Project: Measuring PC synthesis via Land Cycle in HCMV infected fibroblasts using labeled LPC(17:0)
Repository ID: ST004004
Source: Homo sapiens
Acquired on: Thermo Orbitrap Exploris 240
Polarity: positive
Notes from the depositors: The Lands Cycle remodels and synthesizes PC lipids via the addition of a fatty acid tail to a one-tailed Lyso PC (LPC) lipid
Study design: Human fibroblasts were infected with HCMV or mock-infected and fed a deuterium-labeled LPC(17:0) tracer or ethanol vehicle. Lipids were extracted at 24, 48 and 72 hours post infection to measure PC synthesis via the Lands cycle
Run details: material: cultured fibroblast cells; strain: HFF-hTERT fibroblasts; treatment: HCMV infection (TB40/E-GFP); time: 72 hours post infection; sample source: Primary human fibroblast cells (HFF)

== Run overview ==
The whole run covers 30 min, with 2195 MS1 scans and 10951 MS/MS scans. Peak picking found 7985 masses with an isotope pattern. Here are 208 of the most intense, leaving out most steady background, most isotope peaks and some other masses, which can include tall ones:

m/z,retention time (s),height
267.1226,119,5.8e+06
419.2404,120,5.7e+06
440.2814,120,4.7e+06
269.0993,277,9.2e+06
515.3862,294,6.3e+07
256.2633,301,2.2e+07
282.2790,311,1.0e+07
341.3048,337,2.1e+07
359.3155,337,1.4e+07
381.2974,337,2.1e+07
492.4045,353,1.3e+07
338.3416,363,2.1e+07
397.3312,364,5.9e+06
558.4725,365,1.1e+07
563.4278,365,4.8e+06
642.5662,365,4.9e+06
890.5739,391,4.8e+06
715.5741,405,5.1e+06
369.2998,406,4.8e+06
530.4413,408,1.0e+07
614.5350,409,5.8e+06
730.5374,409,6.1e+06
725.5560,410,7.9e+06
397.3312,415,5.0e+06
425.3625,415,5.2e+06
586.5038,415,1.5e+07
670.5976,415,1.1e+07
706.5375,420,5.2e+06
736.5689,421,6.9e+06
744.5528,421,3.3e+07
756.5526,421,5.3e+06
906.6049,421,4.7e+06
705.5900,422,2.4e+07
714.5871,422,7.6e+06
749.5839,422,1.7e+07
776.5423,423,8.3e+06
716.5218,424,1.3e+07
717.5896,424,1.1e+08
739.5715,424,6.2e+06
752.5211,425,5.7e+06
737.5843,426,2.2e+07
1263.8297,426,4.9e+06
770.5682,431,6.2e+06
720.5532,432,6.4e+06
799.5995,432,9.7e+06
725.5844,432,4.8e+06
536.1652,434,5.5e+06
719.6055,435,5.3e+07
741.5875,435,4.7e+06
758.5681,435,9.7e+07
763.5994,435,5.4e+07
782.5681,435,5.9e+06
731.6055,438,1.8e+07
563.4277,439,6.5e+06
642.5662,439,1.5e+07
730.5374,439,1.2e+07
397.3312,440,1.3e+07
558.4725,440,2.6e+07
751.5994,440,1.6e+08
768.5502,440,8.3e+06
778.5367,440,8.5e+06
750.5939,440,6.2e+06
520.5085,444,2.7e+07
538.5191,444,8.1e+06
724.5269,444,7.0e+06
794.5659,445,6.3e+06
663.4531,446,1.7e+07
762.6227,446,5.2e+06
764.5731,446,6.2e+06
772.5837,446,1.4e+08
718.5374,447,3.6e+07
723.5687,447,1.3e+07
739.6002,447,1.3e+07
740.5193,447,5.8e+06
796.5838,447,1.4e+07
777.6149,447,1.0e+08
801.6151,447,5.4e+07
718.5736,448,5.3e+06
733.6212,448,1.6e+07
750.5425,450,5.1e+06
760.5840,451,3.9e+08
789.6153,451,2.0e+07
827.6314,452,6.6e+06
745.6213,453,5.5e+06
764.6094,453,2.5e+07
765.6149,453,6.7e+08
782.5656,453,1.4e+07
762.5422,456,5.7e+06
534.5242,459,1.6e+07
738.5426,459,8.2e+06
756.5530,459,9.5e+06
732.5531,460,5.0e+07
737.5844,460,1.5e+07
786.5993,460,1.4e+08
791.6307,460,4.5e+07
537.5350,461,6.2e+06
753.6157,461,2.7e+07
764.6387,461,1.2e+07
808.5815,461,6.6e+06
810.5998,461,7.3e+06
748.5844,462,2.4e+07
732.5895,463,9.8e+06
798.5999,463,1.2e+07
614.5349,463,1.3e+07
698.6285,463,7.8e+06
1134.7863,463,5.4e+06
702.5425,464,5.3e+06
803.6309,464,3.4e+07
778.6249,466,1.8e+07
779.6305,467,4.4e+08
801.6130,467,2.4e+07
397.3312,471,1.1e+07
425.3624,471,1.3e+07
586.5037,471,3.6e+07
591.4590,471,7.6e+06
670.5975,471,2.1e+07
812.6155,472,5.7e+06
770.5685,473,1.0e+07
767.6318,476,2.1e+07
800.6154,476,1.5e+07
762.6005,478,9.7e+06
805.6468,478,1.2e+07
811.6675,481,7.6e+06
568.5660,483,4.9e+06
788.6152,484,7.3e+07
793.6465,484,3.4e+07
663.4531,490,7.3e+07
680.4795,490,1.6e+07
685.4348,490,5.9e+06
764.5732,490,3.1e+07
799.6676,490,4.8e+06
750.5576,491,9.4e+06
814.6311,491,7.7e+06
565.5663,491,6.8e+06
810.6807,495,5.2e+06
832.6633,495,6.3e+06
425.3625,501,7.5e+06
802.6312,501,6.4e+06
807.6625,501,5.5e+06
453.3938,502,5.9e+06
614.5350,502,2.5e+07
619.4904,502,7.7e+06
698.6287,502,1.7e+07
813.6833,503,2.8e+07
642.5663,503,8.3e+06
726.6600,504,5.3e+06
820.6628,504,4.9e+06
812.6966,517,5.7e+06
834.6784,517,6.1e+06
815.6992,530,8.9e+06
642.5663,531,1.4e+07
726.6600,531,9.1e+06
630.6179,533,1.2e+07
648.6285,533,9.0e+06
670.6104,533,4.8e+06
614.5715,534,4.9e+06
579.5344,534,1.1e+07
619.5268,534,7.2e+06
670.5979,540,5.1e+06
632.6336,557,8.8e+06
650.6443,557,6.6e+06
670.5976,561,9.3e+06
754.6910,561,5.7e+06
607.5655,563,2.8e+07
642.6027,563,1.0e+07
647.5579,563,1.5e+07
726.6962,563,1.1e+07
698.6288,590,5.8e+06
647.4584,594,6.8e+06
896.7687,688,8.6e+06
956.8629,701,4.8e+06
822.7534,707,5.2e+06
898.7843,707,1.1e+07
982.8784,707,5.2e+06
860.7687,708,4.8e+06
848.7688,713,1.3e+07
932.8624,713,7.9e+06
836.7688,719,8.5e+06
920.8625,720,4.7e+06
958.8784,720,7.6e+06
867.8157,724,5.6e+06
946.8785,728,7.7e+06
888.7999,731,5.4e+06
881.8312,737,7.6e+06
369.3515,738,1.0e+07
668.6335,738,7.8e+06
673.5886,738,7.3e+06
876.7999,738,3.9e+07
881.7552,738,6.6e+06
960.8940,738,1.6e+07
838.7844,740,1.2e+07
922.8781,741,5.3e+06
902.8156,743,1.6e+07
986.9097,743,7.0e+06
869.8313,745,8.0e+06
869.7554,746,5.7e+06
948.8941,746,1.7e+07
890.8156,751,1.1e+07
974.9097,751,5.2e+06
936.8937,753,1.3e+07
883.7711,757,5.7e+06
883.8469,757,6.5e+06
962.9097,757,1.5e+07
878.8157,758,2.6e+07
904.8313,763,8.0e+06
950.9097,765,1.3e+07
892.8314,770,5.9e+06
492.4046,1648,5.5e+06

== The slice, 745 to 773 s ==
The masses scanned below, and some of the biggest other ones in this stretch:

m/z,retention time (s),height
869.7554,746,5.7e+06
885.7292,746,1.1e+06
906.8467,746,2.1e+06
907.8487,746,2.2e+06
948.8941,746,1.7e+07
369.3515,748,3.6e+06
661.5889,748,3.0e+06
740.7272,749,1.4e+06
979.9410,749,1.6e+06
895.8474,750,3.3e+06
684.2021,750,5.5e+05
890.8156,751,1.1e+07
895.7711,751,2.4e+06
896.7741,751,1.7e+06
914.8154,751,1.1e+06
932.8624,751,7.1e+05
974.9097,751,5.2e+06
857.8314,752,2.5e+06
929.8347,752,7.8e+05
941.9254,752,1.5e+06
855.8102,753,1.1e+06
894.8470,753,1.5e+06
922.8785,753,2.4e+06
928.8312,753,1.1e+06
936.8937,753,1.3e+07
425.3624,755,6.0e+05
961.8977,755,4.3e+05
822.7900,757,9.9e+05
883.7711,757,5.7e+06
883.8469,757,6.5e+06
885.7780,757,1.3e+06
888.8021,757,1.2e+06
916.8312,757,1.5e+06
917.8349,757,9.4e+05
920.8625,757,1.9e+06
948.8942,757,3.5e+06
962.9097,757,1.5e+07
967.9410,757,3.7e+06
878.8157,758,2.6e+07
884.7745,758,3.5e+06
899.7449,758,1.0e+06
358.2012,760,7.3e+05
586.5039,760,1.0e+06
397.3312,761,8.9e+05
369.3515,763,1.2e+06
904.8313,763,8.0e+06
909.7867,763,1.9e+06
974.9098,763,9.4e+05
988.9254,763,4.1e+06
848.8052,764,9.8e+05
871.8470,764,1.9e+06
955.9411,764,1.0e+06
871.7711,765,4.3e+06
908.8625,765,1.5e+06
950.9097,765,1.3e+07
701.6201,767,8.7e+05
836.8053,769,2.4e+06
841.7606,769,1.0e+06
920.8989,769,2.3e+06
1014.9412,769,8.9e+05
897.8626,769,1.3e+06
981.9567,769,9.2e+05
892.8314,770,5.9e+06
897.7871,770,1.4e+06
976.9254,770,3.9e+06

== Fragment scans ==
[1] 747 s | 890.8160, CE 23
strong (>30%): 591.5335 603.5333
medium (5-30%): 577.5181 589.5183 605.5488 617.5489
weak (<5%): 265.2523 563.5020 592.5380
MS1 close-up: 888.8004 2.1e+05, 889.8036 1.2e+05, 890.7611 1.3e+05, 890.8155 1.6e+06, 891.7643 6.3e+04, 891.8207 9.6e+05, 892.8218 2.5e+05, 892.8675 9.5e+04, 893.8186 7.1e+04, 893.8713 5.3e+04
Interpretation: Lipid: TG 53:2 (C56H104O6, [M+NH4]+). Only the total of carbons and double bonds is known.
Peak formulas, by exact mass:
  617.5489: C40H73O4+
  605.5488: C39H73O4+
  603.5333: C39H71O4+
  591.5335: C38H71O4+
  589.5183: C38H69O4+
  577.5181: C37H69O4+

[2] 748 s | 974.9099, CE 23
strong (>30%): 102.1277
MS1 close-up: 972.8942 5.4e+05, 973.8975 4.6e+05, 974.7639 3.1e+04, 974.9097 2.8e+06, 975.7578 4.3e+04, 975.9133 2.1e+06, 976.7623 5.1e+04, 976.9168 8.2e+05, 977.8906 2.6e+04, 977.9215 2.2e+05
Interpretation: Tentative composition C62H120NO6+. A better scan would help confirm this.

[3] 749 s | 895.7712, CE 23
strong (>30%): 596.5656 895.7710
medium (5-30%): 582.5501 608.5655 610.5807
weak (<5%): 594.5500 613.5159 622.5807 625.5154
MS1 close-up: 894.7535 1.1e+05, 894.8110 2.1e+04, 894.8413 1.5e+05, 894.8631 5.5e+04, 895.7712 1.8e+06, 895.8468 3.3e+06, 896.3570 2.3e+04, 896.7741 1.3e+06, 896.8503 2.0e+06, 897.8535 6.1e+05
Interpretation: Appears at about the same time as scan 1, and the two masses fit one molecule, C56H104O6, as [M+NH4]+ there and [M+Na]+ here. The ion is then C56H104NaO6+.

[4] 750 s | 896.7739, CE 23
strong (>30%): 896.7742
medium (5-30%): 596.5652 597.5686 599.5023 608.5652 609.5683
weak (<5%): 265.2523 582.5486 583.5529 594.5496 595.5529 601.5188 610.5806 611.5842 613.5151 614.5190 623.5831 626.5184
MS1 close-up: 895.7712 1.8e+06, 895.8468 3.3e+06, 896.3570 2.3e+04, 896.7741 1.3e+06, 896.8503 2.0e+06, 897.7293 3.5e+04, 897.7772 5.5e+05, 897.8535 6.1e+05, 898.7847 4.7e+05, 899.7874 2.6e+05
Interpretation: Tentative composition C57H102NO6+. The spectrum may be mixed.
Peak formulas, by exact mass:
  896.7742: C57H102NO6+ (precursor)
  601.5188: C39H69O4+
  599.5023: C39H67O4+

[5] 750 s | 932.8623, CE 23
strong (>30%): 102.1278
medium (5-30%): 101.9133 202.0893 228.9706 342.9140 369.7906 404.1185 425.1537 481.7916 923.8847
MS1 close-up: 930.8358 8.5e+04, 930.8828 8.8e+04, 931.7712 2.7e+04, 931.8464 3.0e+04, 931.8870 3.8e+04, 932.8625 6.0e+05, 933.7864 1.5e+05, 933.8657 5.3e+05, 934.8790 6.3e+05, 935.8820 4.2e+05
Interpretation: Composition C59H114NO6+; not identified further. A better scan would help confirm this.

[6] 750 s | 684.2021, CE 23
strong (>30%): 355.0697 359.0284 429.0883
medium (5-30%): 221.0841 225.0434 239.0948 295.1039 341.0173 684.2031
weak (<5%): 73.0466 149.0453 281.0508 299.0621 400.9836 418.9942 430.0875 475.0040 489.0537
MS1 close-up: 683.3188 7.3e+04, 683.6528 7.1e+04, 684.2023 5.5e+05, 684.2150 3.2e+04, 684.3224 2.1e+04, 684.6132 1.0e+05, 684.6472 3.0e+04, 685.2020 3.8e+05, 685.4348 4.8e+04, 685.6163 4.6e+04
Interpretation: Reads as siloxane background ion.

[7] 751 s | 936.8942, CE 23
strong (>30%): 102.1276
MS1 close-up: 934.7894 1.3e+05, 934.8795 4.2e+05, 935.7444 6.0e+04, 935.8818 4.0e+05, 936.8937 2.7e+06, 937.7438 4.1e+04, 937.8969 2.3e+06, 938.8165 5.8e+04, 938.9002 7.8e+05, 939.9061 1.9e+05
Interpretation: Composition C59H118NO6+; not identified further. A better scan would help confirm this.

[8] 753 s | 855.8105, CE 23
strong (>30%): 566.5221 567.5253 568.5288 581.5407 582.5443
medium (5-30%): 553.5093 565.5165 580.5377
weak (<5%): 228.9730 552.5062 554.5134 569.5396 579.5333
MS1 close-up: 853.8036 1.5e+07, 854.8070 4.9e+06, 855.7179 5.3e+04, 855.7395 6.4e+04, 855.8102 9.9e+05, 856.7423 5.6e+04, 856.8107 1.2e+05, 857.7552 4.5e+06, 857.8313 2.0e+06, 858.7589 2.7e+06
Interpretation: Tentative composition C52H107N2O6+. This ion alone may not settle the call.

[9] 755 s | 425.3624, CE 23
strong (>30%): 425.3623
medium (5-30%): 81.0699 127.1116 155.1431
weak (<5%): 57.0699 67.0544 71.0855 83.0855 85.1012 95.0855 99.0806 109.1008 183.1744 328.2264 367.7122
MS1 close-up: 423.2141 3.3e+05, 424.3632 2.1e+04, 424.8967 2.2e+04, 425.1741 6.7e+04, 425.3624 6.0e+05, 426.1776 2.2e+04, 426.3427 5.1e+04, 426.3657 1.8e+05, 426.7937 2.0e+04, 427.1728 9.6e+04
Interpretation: Composition C26H49O4+; not identified further. May be an in-source fragment.
Peak formulas, by exact mass:
  425.3623: C26H49O4+ (precursor)
  183.1744: C12H23O+
  155.1431: C10H19O+
  127.1116: C8H15O+
  109.1008: C8H13+
  99.0806: C6H11O+
  95.0855: C7H11+
  85.1012: C6H13+
  83.0855: C6H11+
  81.0699: C6H9+
  71.0855: C5H11+
  67.0544: C5H7+
  57.0699: C4H9+

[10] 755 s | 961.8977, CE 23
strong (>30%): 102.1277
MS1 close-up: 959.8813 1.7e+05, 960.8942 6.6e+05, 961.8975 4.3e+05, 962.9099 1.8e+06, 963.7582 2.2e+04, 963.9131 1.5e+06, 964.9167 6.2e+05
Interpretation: Tentative composition C61H118NO6+. Likely class: Glycerolipids. The selected precursor is its M+1 isotope peak.

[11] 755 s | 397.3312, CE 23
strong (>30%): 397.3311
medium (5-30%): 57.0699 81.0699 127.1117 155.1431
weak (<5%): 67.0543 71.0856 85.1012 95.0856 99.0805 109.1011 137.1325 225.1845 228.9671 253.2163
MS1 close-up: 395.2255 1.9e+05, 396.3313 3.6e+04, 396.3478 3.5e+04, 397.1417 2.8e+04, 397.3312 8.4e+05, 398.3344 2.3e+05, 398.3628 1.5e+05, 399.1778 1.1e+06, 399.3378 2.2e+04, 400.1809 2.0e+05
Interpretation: Composition C24H45O4+; not identified further. Likely class: Fatty Acyls. May be an in-source fragment.
Peak formulas, by exact mass:
  397.3311: C24H45O4+ (precursor)
  253.2163: C16H29O2+
  225.1845: C14H25O2+
  155.1431: C10H19O+
  137.1325: C10H17+
  127.1117: C8H15O+
  109.1011: C8H13+
  99.0805: C6H11O+
  95.0856: C7H11+
  85.1012: C6H13+
  81.0699: C6H9+
  71.0856: C5H11+
  67.0543: C5H7+
  57.0699: C4H9+

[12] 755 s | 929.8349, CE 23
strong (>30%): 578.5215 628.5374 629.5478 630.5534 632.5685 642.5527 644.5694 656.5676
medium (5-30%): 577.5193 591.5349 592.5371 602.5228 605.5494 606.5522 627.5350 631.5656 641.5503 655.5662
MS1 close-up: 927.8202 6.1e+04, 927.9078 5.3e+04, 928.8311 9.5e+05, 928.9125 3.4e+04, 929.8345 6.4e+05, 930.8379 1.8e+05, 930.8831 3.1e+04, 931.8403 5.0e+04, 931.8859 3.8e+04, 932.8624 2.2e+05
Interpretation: Composition C59H110NO6+; not identified further. The selected precursor is its M+1 isotope peak.

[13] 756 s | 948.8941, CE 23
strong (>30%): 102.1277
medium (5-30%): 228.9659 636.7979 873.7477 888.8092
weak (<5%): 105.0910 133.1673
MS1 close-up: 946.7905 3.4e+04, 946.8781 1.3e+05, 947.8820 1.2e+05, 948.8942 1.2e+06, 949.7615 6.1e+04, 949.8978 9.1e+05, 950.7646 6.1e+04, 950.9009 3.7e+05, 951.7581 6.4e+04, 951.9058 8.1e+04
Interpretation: Tentative composition C60H118NO6+. A better scan would help confirm this.
Peak formulas, by exact mass:
  105.0910: C5H13O2+

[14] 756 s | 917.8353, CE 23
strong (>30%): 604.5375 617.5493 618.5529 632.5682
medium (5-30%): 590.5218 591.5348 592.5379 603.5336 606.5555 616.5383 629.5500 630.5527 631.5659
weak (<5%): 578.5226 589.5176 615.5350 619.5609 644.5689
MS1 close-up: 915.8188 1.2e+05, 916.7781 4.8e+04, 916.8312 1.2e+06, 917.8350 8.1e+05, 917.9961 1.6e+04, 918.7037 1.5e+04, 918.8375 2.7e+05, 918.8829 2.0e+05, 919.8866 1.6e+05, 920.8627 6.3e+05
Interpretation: Composition C58H110NO6+; not identified further. The selected precursor is its M+1 isotope peak.

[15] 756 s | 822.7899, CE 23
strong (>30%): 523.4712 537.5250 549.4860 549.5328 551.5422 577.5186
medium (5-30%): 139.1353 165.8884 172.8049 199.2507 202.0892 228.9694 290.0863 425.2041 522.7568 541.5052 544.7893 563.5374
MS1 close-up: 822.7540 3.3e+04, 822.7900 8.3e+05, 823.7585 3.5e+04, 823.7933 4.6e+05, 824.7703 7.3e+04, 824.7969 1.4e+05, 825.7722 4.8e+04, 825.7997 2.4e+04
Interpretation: Composition C52H104NO5+; not identified further.

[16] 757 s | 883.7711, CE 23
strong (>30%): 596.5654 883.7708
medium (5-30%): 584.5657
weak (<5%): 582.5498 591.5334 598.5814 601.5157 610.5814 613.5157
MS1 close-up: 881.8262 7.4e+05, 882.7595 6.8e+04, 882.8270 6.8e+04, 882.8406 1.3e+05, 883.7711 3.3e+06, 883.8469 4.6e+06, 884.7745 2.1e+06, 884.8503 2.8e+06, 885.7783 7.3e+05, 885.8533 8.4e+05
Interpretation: Tentative composition C55H104NaO6+. The spectrum may be mixed.

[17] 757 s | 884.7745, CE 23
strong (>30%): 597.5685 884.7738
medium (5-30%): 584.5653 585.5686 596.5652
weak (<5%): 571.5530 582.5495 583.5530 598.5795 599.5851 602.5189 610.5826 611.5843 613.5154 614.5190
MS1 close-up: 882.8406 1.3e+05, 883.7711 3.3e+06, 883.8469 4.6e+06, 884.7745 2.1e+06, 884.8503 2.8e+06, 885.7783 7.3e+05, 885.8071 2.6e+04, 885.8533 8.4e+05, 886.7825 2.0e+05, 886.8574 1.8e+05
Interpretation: Composition C55H104NaO6+; not identified further. The selected precursor is its M+1 isotope peak. The spectrum may be mixed.

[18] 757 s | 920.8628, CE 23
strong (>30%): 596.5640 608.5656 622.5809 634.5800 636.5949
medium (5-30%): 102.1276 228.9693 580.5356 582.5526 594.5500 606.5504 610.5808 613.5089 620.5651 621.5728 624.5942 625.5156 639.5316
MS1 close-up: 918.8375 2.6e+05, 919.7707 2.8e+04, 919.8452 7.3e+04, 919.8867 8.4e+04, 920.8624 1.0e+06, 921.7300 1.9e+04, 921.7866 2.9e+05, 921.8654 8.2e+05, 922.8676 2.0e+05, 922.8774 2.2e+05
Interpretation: Tentative composition C58H114NO6+.

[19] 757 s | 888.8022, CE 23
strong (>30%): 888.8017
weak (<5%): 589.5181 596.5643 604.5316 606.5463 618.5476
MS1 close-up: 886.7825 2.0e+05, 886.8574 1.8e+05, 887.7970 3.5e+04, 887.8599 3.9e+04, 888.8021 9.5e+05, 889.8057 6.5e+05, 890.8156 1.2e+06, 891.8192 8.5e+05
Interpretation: Composition C56H106NO6+; not identified further. A better scan would help confirm this.

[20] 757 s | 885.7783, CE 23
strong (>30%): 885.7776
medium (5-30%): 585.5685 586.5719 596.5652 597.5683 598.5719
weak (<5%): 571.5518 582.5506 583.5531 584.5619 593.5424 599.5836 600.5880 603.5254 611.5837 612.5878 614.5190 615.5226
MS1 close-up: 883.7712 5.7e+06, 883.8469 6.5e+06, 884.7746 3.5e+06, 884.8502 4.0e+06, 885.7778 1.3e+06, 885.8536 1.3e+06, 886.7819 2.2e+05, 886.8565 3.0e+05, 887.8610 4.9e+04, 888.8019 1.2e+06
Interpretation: Tentative composition C55H104NaO6+. The selected precursor is its M+2 isotope peak. The spectrum may be mixed.

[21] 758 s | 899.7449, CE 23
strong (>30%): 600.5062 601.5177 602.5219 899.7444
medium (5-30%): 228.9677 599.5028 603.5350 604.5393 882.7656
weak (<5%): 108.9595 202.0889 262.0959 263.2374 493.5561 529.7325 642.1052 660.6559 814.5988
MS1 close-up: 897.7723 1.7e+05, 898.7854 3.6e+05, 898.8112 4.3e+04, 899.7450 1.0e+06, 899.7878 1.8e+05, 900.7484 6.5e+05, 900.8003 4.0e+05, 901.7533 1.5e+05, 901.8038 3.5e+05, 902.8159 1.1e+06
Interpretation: Comes out with scan 16, and together they fit one molecule, C55H104O6, as [M+Na]+ there and [M+K]+ here. The ion is then C55H104KO6+.

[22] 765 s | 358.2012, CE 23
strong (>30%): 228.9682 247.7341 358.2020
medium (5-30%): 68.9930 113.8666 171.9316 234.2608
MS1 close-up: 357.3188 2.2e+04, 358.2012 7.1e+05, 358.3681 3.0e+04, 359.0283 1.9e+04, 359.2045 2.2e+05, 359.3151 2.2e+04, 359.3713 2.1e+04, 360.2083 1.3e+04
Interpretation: Tentative composition C21H28NO4+. A better scan would help confirm this.

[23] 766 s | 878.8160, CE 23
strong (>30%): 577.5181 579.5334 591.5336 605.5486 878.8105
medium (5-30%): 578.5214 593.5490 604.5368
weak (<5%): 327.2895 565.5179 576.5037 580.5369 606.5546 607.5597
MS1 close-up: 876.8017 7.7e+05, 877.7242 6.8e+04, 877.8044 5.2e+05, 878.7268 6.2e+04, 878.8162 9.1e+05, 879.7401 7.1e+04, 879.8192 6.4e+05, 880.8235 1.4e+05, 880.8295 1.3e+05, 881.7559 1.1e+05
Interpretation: Elutes with scan 16, and together they fit one molecule, C55H104O6, as [M+Na]+ there and [M+NH4]+ here. [M+NH4]+ of TG 52:1, C55H104O6 (rule-based lipid annotation).
Peak formulas, by exact mass:
  878.8105: C55H108NO6+ (precursor)
  605.5486: C39H73O4+
  593.5490: C38H73O4+
  591.5336: C38H71O4+
  579.5334: C37H71O4+
  577.5181: C37H69O4+

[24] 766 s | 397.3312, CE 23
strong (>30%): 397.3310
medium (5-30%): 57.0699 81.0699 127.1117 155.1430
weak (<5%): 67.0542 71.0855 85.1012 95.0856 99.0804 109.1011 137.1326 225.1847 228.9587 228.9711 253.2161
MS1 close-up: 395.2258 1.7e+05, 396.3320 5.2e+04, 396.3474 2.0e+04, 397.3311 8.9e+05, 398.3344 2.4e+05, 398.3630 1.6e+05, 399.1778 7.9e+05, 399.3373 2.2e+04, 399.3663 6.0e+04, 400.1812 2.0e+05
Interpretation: Composition C24H45O4+; not identified further. Likely class: Fatty Acyls. May be an in-source fragment.
Peak formulas, by exact mass:
  397.3310: C24H45O4+ (precursor)
  253.2161: C16H29O2+
  225.1847: C14H25O2+
  155.1430: C10H19O+
  137.1326: C10H17+
  127.1117: C8H15O+
  109.1011: C8H13+
  99.0804: C6H11O+
  95.0856: C7H11+
  85.1012: C6H13+
  81.0699: C6H9+
  71.0855: C5H11+
  67.0542: C5H7+
  57.0699: C4H9+

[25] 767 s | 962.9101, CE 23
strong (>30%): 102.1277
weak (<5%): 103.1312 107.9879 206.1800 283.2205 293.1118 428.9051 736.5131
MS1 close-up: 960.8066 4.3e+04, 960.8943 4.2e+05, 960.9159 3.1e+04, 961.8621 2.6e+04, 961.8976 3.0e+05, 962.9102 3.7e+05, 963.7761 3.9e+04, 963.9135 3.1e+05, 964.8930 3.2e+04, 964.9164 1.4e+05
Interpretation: Tentative composition C61H120NO6+.

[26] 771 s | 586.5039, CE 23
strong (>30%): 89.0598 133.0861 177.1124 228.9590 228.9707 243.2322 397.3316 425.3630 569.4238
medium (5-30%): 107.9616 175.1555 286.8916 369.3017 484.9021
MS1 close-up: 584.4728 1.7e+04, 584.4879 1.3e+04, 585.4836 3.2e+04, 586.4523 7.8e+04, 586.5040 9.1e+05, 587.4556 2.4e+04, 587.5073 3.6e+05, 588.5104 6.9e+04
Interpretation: Tentative composition C34H68NO6+.
Peak formulas, by exact mass:
  425.3630: C26H49O4+
  397.3316: C24H45O4+
  243.2322: C15H31O2+

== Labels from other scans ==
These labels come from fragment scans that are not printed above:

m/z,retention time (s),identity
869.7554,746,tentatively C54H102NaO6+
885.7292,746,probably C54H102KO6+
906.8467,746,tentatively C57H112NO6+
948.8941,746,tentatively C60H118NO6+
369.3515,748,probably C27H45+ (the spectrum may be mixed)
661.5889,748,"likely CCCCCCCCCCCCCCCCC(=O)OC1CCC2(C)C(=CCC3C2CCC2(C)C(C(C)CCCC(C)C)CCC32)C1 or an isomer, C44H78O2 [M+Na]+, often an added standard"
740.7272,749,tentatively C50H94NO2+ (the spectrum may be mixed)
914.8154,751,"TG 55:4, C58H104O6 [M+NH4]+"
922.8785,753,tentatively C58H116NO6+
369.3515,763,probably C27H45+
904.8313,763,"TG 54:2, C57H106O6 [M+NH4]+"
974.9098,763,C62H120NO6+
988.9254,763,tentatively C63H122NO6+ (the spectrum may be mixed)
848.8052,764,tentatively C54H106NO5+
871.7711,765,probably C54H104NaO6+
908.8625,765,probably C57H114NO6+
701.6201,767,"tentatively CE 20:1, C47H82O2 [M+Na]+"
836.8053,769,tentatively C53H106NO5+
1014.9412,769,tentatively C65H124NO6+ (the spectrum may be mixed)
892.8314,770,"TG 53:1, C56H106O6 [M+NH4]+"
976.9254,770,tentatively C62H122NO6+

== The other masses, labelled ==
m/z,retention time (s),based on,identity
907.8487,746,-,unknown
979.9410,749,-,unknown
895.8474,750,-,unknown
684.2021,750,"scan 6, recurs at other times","probably a siloxane background ion (perhaps background, or a peak's tail)"
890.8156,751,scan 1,"TG 53:2, C56H104O6 [M+NH4]+"
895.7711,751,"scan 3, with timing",probably [M+Na]+ of the molecule that gives 890.8156 (TG 53:2)
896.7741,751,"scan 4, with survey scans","probably an isotope peak of 895.7711, and not the ion that its scan alone suggests"
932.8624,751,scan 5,probably C59H114NO6+
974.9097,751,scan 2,tentatively C62H120NO6+
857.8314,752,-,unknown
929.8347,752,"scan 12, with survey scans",probably an isotope peak of 928.8312
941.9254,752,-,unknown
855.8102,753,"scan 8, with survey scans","probably an isotope peak of 852.8001, and not the ion that its scan alone suggests"
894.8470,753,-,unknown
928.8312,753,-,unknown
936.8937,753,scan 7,probably C59H118NO6+
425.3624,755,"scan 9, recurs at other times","C26H49O4+ (perhaps background, or a peak's tail)"
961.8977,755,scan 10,perhaps an isotope peak of C61H118NO6+
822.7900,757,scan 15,probably C52H104NO5+
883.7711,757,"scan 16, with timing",probably [M+Na]+ of the molecule that gives 878.8157 (TG 52:1)
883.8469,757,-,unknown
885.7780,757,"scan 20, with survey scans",probably an isotope peak of 883.7711
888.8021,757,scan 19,probably C56H106NO6+
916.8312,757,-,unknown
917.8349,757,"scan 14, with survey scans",probably an isotope peak of 916.8312
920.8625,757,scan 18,tentatively C58H114NO6+
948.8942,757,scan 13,tentatively C60H118NO6+
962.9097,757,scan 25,tentatively C61H120NO6+
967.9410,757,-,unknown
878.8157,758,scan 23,"TG 52:1, C55H104O6 [M+NH4]+"
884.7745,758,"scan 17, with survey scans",probably an isotope peak of 883.7711
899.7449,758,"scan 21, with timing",probably [M+K]+ of the molecule that gives 878.8157 (TG 52:1)
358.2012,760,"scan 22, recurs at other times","tentatively C21H28NO4+ (perhaps background, or a peak's tail)"
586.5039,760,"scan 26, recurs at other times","tentatively C34H68NO6+ (perhaps background, or a peak's tail)"
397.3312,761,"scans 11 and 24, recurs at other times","C24H45O4+ (perhaps background, or a peak's tail)"
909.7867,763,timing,probably [M+Na]+ of the molecule that gives 904.8313 (TG 54:2)
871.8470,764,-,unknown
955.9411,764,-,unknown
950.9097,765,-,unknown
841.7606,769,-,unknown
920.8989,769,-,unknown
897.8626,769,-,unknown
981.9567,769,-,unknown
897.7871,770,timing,probably [M+Na]+ of the molecule that gives 892.8314 (TG 53:1)

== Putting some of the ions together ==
- At 751 s, 2 masses probably come from one molecule, TG 53:2 (C56H104O6): 890.8156 [M+NH4]+ and 895.7711 [M+Na]+.
- At 758 s, 3 masses probably come from one molecule, TG 52:1 (C55H104O6): 878.8157 [M+NH4]+, 883.7711 [M+Na]+ and 899.7449 [M+K]+.
- At 763 s, 2 masses probably come from one molecule, TG 54:2 (C57H106O6): 904.8313 [M+NH4]+ and 909.7867 [M+Na]+.
- At 770 s, 2 masses probably come from one molecule, TG 53:1 (C56H106O6): 892.8314 [M+NH4]+ and 897.7871 [M+Na]+.